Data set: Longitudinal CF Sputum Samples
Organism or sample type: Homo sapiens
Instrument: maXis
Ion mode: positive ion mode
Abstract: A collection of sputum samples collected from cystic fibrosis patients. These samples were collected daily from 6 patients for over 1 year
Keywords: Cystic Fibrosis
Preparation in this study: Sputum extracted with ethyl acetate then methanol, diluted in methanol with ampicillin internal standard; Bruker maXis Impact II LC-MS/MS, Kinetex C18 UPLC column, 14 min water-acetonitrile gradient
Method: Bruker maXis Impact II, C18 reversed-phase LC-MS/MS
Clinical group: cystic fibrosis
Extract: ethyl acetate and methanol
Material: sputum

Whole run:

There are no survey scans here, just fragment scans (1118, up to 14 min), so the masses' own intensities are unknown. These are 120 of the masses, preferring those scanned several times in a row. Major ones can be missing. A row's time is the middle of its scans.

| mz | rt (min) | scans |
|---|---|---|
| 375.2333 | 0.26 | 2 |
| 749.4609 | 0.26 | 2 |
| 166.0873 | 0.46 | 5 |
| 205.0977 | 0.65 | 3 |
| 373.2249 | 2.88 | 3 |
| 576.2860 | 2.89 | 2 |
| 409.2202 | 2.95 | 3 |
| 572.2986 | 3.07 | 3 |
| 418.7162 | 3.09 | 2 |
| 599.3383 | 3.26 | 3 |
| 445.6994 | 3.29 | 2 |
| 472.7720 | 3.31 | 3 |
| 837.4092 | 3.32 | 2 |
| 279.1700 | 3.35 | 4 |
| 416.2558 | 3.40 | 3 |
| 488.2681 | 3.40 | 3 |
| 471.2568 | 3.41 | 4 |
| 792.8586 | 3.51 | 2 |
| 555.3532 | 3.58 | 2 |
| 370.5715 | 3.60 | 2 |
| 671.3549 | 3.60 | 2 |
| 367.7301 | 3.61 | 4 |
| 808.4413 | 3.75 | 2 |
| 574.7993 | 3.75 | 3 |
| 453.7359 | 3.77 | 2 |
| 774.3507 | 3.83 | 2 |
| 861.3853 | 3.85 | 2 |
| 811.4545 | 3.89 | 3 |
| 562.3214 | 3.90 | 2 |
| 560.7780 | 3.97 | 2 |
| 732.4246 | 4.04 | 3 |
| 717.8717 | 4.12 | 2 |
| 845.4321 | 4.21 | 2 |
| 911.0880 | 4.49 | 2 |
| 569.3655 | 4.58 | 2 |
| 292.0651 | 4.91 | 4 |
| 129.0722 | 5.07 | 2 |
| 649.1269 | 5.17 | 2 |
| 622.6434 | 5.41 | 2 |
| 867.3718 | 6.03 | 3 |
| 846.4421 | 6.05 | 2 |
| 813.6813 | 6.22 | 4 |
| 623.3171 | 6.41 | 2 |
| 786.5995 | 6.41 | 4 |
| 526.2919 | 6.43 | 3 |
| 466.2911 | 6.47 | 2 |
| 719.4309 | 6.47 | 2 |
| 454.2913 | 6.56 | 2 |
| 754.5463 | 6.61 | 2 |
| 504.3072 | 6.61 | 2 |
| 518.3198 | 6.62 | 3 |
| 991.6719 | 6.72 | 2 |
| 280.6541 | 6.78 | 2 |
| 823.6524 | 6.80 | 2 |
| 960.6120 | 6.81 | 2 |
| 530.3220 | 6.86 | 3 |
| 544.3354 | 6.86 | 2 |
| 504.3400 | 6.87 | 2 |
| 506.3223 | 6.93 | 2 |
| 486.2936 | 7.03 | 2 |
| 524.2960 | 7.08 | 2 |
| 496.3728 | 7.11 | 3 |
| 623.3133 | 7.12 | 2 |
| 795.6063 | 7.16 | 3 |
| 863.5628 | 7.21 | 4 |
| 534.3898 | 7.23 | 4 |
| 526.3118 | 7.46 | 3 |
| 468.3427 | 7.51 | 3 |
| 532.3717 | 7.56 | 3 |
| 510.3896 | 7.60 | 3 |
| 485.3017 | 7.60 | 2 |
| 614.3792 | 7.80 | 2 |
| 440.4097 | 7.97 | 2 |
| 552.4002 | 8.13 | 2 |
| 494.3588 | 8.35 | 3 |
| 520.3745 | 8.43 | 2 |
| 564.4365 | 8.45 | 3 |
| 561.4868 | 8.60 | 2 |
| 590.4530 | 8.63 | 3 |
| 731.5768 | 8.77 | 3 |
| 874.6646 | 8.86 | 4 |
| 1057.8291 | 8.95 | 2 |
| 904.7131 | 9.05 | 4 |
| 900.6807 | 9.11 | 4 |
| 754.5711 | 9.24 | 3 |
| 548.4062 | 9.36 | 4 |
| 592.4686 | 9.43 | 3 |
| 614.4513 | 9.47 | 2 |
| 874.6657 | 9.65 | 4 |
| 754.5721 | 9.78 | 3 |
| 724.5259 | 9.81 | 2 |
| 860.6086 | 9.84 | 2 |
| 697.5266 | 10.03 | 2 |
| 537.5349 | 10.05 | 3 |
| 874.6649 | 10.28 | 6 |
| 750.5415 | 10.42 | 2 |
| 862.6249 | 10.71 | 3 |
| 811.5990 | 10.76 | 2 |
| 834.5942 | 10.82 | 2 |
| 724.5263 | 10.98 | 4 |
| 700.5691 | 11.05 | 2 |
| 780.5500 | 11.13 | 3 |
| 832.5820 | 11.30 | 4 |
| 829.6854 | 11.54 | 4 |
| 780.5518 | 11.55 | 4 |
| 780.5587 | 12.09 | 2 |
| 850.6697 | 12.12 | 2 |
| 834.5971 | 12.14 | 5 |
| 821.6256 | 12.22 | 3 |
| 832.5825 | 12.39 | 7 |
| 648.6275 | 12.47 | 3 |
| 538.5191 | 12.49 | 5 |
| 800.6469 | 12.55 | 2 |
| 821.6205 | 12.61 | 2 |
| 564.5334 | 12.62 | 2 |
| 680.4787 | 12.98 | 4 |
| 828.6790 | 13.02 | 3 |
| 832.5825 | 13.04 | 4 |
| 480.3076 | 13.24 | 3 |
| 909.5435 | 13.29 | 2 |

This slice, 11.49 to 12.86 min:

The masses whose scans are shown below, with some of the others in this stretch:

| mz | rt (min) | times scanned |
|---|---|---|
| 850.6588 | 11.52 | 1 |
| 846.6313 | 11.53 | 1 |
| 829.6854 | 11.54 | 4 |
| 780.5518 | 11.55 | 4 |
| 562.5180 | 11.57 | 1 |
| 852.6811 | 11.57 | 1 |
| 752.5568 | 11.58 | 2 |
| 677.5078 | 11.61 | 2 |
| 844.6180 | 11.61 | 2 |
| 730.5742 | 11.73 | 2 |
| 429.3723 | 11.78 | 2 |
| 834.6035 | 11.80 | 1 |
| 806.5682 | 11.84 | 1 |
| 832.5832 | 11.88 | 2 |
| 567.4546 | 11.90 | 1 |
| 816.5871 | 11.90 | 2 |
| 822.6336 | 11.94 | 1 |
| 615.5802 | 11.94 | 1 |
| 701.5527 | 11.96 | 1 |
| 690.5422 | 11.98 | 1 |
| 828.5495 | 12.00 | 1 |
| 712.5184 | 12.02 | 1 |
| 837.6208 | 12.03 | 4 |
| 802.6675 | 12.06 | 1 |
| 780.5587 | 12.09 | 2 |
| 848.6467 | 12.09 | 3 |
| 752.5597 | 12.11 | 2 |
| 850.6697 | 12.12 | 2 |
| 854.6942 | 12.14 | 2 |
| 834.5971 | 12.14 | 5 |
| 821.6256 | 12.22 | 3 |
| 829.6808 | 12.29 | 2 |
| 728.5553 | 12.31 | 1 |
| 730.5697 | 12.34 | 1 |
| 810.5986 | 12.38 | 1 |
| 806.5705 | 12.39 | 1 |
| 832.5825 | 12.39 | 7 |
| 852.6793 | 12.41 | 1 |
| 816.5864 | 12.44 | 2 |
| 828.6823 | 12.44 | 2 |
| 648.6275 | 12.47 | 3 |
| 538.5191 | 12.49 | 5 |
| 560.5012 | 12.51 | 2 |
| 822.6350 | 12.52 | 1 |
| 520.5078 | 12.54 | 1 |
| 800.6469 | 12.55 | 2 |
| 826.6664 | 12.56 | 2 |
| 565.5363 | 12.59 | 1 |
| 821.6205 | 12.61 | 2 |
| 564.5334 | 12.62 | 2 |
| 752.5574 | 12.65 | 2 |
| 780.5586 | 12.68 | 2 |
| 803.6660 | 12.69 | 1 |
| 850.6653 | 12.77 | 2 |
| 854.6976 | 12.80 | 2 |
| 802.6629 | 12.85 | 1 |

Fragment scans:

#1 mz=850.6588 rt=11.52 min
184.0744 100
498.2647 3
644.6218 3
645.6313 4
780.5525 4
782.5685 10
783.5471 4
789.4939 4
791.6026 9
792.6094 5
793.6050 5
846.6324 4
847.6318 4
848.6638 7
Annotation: Likely formula C50H92NO7P ([M+H]+, ion C50H93NO7P+). Likely class: Glycerophospholipids. This scan alone may not settle the call.
Assigned peaks: 793.6050 C47H86O7P+ loss of C3H7N

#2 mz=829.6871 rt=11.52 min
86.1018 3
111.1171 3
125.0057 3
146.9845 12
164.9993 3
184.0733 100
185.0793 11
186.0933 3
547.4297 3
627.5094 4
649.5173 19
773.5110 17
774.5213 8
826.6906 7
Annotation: Likely the lipid PC O-40:2 (C48H94NO7P, [M+H]+). The selected precursor is its M+1 isotope peak.

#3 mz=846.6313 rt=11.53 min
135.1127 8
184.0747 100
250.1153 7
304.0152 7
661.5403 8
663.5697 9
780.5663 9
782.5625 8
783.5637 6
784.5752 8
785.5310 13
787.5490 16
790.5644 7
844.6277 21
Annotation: Ion formula probably C50H89NO7P+. This scan alone may not settle the call.
Assigned peaks: 780.5663 C48H79NO5P+; 783.5637 C48H80O6P+

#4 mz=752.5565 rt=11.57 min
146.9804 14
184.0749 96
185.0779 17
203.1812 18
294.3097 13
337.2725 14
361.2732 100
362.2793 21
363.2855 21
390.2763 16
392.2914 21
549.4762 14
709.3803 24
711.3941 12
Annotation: Composition C43H79NO7P+; not identified further. Likely class: Glycerophospholipids.
Assigned peaks: 337.2725 C21H37O3+; 361.2732 C23H37O3+

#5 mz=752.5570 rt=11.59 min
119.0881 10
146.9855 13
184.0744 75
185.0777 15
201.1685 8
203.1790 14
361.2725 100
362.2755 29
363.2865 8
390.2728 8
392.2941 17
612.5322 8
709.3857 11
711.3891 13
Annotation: Composition C43H79NO7P+; not identified further. Likely class: Glycerophospholipids.
Assigned peaks: 203.1790 C15H23+; 361.2725 C23H37O3+; 363.2865 C23H39O3+; 612.5322 C40H70NO3+

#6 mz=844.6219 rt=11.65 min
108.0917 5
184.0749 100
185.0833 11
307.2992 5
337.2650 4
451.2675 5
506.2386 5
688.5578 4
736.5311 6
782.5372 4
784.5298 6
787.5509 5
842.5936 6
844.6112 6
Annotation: Level 3: PC O-42:8 | C50H86NO7P | [M+H]+.
Assigned peaks: 307.2992 C21H39O+; 688.5578 C39H79NO6P+; 736.5311 C42H75NO7P+; 844.6112 C50H87NO7P+ precursor

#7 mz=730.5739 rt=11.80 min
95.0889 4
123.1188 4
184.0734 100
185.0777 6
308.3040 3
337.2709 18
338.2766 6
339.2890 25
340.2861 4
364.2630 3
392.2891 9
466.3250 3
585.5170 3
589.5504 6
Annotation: Composition C41H81NO7P+; not identified further. Likely class: Glycerophospholipids.
Assigned peaks: 337.2709 C21H37O3+; 339.2890 C21H39O3+; 392.2891 C20H43NO4P+; 589.5504 C39H73O3+

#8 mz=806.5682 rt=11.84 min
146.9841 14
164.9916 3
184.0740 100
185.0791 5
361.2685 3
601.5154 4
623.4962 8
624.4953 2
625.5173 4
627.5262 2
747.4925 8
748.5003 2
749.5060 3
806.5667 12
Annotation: Likely formula C46H80NO8P ([M+H]+, ion C46H81NO8P+). Likely class: Glycerophospholipids.
Assigned peaks: 146.9841 C4H4O4P+; 601.5154 C39H69O4+; 747.4925 C43H72O8P+ loss of C3H9N; 806.5667 C46H81NO8P+ precursor

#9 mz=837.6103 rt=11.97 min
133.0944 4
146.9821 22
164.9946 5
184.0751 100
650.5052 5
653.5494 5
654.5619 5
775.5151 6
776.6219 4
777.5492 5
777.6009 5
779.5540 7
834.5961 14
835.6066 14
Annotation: Likely formula C47H82NO8P ([M+NH4]+, ion C47H86N2O8P+). Likely class: Glycerophospholipids.
Assigned peaks: 164.9946 C4H6O5P+; 777.5492 C44H78N2O7P+ loss of C3H8O; 779.5540 C45H80O8P+ loss of C2H6N2

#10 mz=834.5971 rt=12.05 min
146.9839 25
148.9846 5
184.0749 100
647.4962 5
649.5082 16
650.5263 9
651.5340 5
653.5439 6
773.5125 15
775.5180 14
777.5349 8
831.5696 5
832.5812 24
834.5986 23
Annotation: Lipid PC 40:6 (C48H84NO8P, [M+H]+); chains and positions are not fixed.
Assigned peaks: 146.9839 C4H4O4P+; 647.4962 C36H72O7P+; 834.5986 C48H85NO8P+ precursor

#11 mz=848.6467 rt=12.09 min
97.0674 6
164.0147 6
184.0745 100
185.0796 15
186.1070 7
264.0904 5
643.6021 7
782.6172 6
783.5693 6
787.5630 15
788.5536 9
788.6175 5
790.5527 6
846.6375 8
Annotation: Level 3: PC O-42:6 | C50H90NO7P | [M+H]+.
Assigned peaks: 643.6021 C43H79O3+; 782.6172 C49H85NO4P+

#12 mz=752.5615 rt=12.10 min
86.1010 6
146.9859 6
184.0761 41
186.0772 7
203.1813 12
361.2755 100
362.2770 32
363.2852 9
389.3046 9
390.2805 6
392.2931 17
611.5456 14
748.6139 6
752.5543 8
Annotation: Composition C43H79NO7P+; not identified further. Likely class: Glycerophospholipids.
Assigned peaks: 186.0772 C8H12NO4+; 389.3046 C25H41O3+; 390.2805 C27H36NO+; 752.5543 C43H79NO7P+ precursor

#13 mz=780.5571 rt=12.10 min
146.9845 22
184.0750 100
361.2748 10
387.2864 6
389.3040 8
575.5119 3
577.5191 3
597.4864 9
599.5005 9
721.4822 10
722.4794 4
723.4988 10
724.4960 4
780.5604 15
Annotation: Ion formula probably C42H80NNaO8P+. Likely class: Glycerophospholipids.
Assigned peaks: 146.9845 C4H4O4P+; 361.2748 C23H37O3+; 721.4822 C39H71NaO8P+ loss of C3H9N

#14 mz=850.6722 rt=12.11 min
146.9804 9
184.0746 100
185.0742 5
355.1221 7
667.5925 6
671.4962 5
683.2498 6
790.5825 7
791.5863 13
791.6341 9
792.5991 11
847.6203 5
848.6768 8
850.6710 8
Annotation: Likely the lipid PC O-42:5 (C50H92NO7P, [M+H]+). This scan alone may not settle the call.
Assigned peaks: 671.4962 C38H72O7P+; 791.6341 C48H88O6P+ loss of C2H5NO; 850.6710 C50H93NO7P+ precursor

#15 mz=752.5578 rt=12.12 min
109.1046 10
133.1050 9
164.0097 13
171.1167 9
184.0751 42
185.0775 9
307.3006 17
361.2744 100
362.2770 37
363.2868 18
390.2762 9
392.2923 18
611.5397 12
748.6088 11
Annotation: Composition C43H79NO7P+; not identified further. Likely class: Glycerophospholipids.
Assigned peaks: 164.0097 C4H7NO4P+; 171.1167 C13H15+; 307.3006 C21H39O+; 361.2744 C23H37O3+; 363.2868 C23H39O3+; 611.5397 C41H71O3+

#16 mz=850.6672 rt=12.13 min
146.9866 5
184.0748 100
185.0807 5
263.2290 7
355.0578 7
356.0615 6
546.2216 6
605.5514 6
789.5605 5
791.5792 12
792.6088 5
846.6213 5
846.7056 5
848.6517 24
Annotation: Likely formula C50H92NO7P ([M+H]+, ion C50H93NO7P+). Likely class: Glycerophospholipids.
Assigned peaks: 605.5514 C39H73O4+

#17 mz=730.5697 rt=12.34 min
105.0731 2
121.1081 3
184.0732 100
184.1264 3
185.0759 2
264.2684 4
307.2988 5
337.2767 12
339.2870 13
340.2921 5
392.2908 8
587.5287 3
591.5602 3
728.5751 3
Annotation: Composition C41H81NO7P+; not identified further. Likely class: Glycerophospholipids.
Assigned peaks: 307.2988 C21H39O+; 339.2870 C21H39O3+; 392.2908 C20H43NO4P+

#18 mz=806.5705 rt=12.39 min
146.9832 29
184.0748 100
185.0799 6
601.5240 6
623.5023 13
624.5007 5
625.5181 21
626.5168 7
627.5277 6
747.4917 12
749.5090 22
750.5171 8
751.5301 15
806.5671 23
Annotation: Likely formula C46H80NO8P ([M+H]+, ion C46H81NO8P+). Likely class: Glycerophospholipids.
Assigned peaks: 146.9832 C4H4O4P+; 624.5007 C40H66NO4+; 747.4917 C43H72O8P+ loss of C3H9N; 749.5090 C43H74O8P+ loss of C3H7N; 751.5301 C43H76O8P+ loss of C3H5N; 806.5671 C46H81NO8P+ precursor

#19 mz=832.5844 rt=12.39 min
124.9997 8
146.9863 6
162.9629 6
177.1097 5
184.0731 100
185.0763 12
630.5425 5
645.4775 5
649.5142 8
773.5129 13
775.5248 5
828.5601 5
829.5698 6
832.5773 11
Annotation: Lipid PC 40:7 (C48H82NO8P, [M+H]+); chains and positions are not fixed.
Assigned peaks: 124.9997 C2H6O4P+; 630.5425 C40H72NO4+; 773.5129 C45H74O8P+ loss of C3H9N; 775.5248 C45H76O8P+ loss of C3H7N; 832.5773 C48H83NO8P+ precursor

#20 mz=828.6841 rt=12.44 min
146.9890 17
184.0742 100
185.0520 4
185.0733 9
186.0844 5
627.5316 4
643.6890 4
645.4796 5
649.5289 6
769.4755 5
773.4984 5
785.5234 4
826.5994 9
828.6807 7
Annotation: Lipid: PC O-40:2 (C48H94NO7P, [M+H]+).
Assigned peaks: 645.4796 C36H70O7P+; 828.6807 C48H95NO7P+ precursor

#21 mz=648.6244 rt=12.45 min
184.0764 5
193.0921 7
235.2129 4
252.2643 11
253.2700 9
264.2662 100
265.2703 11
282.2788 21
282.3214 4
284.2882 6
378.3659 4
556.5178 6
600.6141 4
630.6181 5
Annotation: [M+H]+ of Cer 18:1;O2/24:1, C42H81NO3 (rule-based lipid annotation).
Assigned peaks: 264.2662 C18H34N+; 282.2788 C18H36NO+; 630.6181 C42H80NO2+ loss of H2O

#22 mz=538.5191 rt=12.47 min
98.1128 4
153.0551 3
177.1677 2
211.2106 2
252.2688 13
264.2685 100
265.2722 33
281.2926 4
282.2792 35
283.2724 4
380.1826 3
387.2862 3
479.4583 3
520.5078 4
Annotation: Level 3: Cer 18:1;O2/16:0 | C34H67NO3 | [M+H]+.
Assigned peaks: 252.2688 C17H34N+; 264.2685 C18H34N+; 282.2792 C18H36NO+

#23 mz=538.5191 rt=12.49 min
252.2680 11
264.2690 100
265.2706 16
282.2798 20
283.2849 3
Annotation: Level 3: Cer 18:1;O2/16:0 | C34H67NO3 | [M+H]+.
Assigned peaks: 252.2680 C17H34N+; 264.2690 C18H34N+; 282.2798 C18H36NO+

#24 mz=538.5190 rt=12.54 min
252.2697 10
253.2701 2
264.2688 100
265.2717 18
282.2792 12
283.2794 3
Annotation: [M+H]+ of Cer 18:1;O2/16:0, C34H67NO3 (rule-based lipid annotation).
Assigned peaks: 252.2697 C17H34N+; 264.2688 C18H34N+; 282.2792 C18H36NO+

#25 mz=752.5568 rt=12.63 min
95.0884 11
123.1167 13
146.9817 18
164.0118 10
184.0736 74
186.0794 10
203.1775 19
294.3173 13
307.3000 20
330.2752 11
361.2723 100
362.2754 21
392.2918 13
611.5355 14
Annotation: Composition C43H79NO7P+; not identified further. Likely class: Glycerophospholipids.
Assigned peaks: 123.1167 C9H15+; 203.1775 C15H23+; 294.3173 C20H40N+; 307.3000 C21H39O+; 361.2723 C23H37O3+; 611.5355 C41H71O3+

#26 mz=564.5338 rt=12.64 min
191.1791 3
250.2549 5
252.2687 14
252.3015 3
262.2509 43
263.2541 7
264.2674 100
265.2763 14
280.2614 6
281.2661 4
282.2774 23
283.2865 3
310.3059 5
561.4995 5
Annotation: Level 3: Cer 36:2;O2 | C36H69NO3 | [M+H]+.
Assigned peaks: 252.2687 C17H34N+; 262.2509 C18H32N+; 264.2674 C18H34N+; 280.2614 C18H34NO+; 282.2774 C18H36NO+

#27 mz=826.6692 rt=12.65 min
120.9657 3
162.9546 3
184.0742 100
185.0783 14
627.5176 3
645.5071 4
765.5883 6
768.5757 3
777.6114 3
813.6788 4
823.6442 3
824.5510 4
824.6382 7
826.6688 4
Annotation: Level 3: PC O-40:3 | C48H92NO7P | [M+H]+.

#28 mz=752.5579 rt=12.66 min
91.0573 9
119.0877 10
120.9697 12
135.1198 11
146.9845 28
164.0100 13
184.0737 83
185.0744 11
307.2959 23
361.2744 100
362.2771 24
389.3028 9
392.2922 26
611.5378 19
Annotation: Composition C43H79NO7P+; not identified further. Likely class: Glycerophospholipids.
Assigned peaks: 146.9845 C4H4O4P+; 164.0100 C4H7NO4P+; 361.2744 C23H37O3+; 389.3028 C25H41O3+; 611.5378 C41H71O3+

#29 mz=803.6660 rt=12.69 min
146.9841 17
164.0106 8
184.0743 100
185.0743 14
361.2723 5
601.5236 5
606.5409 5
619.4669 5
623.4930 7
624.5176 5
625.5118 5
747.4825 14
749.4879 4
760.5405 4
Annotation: A weak lead: PC O-38:1, C46H92NO7P, [M+H]+. The selected precursor is its M+1 isotope peak.

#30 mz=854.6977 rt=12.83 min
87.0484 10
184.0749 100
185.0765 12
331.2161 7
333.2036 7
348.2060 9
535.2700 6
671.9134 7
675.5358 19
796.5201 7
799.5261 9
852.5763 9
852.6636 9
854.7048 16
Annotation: [M+H]+ of PC O-42:3, C50H96NO7P (rule-based lipid annotation).
Assigned peaks: 333.2036 C20H29O4+; 675.5358 C38H76O7P+; 854.7048 C50H97NO7P+ precursor

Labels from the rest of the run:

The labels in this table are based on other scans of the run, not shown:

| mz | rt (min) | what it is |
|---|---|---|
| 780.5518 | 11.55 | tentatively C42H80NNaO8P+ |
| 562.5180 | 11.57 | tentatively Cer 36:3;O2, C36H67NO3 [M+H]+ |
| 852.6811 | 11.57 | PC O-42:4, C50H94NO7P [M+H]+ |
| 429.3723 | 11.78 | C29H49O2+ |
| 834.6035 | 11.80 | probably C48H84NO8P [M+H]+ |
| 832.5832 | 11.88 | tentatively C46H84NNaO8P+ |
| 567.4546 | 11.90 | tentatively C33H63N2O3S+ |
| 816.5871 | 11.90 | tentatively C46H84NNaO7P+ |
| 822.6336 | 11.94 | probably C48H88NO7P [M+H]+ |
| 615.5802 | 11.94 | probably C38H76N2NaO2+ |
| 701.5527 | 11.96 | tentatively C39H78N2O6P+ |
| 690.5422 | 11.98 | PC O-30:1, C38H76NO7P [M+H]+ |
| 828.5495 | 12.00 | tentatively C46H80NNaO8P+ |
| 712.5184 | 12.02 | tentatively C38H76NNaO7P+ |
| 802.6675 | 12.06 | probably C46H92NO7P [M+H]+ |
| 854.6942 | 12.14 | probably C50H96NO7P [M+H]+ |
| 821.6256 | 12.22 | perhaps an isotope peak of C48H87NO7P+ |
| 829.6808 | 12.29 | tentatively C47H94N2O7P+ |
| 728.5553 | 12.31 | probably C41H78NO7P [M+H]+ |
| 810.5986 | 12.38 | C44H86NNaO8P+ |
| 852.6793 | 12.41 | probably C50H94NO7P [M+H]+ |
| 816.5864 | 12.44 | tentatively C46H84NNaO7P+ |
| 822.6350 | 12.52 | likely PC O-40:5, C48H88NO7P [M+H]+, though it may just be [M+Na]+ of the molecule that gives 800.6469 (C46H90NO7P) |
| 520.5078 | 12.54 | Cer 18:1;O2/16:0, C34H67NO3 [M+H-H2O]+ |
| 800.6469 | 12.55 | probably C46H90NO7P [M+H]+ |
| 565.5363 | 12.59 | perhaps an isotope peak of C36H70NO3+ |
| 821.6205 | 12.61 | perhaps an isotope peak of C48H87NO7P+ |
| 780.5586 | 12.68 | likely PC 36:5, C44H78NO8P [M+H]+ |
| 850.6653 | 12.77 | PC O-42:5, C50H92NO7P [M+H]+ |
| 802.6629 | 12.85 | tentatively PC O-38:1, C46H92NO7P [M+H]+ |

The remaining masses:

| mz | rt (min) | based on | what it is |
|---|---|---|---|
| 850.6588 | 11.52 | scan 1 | probably C50H92NO7P [M+H]+ |
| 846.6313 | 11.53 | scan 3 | tentatively C50H89NO7P+ |
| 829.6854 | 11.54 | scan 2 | perhaps an isotope peak of C48H95NO7P+ |
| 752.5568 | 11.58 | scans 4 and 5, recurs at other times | C43H79NO7P+ (perhaps background, or a peak's tail) |
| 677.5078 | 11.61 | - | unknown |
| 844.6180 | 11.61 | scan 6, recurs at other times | PC O-42:8, C50H86NO7P [M+H]+ (perhaps background, or a peak's tail) |
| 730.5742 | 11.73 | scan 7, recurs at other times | C41H81NO7P+ (perhaps background, or a peak's tail) |
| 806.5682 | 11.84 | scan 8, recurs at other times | probably C46H80NO8P [M+H]+ (perhaps background, or a peak's tail) |
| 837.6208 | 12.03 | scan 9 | probably C47H82NO8P [M+NH4]+ |
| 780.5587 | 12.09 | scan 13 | tentatively C42H80NNaO8P+ |
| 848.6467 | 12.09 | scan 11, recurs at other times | PC O-42:6, C50H90NO7P [M+H]+ (perhaps background, or a peak's tail) |
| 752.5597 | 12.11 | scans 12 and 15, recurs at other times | C43H79NO7P+ (perhaps background, or a peak's tail) |
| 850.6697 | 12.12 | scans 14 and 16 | likely PC O-42:5, C50H92NO7P [M+H]+ |
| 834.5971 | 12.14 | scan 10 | PC 40:6, C48H84NO8P [M+H]+ |
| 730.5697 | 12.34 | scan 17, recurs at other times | C41H81NO7P+ (perhaps background, or a peak's tail) |
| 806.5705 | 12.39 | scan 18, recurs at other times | probably C46H80NO8P [M+H]+ (perhaps background, or a peak's tail) |
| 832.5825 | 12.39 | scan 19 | PC 40:7, C48H82NO8P [M+H]+ |
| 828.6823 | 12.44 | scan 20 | PC O-40:2, C48H94NO7P [M+H]+ |
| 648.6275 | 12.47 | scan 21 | Cer 18:1;O2/24:1, C42H81NO3 [M+H]+ |
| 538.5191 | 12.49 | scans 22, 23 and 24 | Cer 18:1;O2/16:0, C34H67NO3 [M+H]+ |
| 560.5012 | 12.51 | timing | probably [M+Na]+ of the molecule that gives 538.5191 (Cer 18:1;O2/16:0) |
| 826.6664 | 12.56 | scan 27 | PC O-40:3, C48H92NO7P [M+H]+ |
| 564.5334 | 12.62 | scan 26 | Cer 36:2;O2, C36H69NO3 [M+H]+ |
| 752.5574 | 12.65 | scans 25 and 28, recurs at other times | C43H79NO7P+ (perhaps background, or a peak's tail) |
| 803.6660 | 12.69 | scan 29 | perhaps an isotope peak of C46H93NO7P+ |
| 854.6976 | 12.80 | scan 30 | PC O-42:3, C50H96NO7P [M+H]+ |

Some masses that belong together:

- At 12.49 min, 2 masses probably come from one molecule, Cer 18:1;O2/16:0 (C34H67NO3): 538.5191 [M+H]+ and 560.5012 [M+Na]+.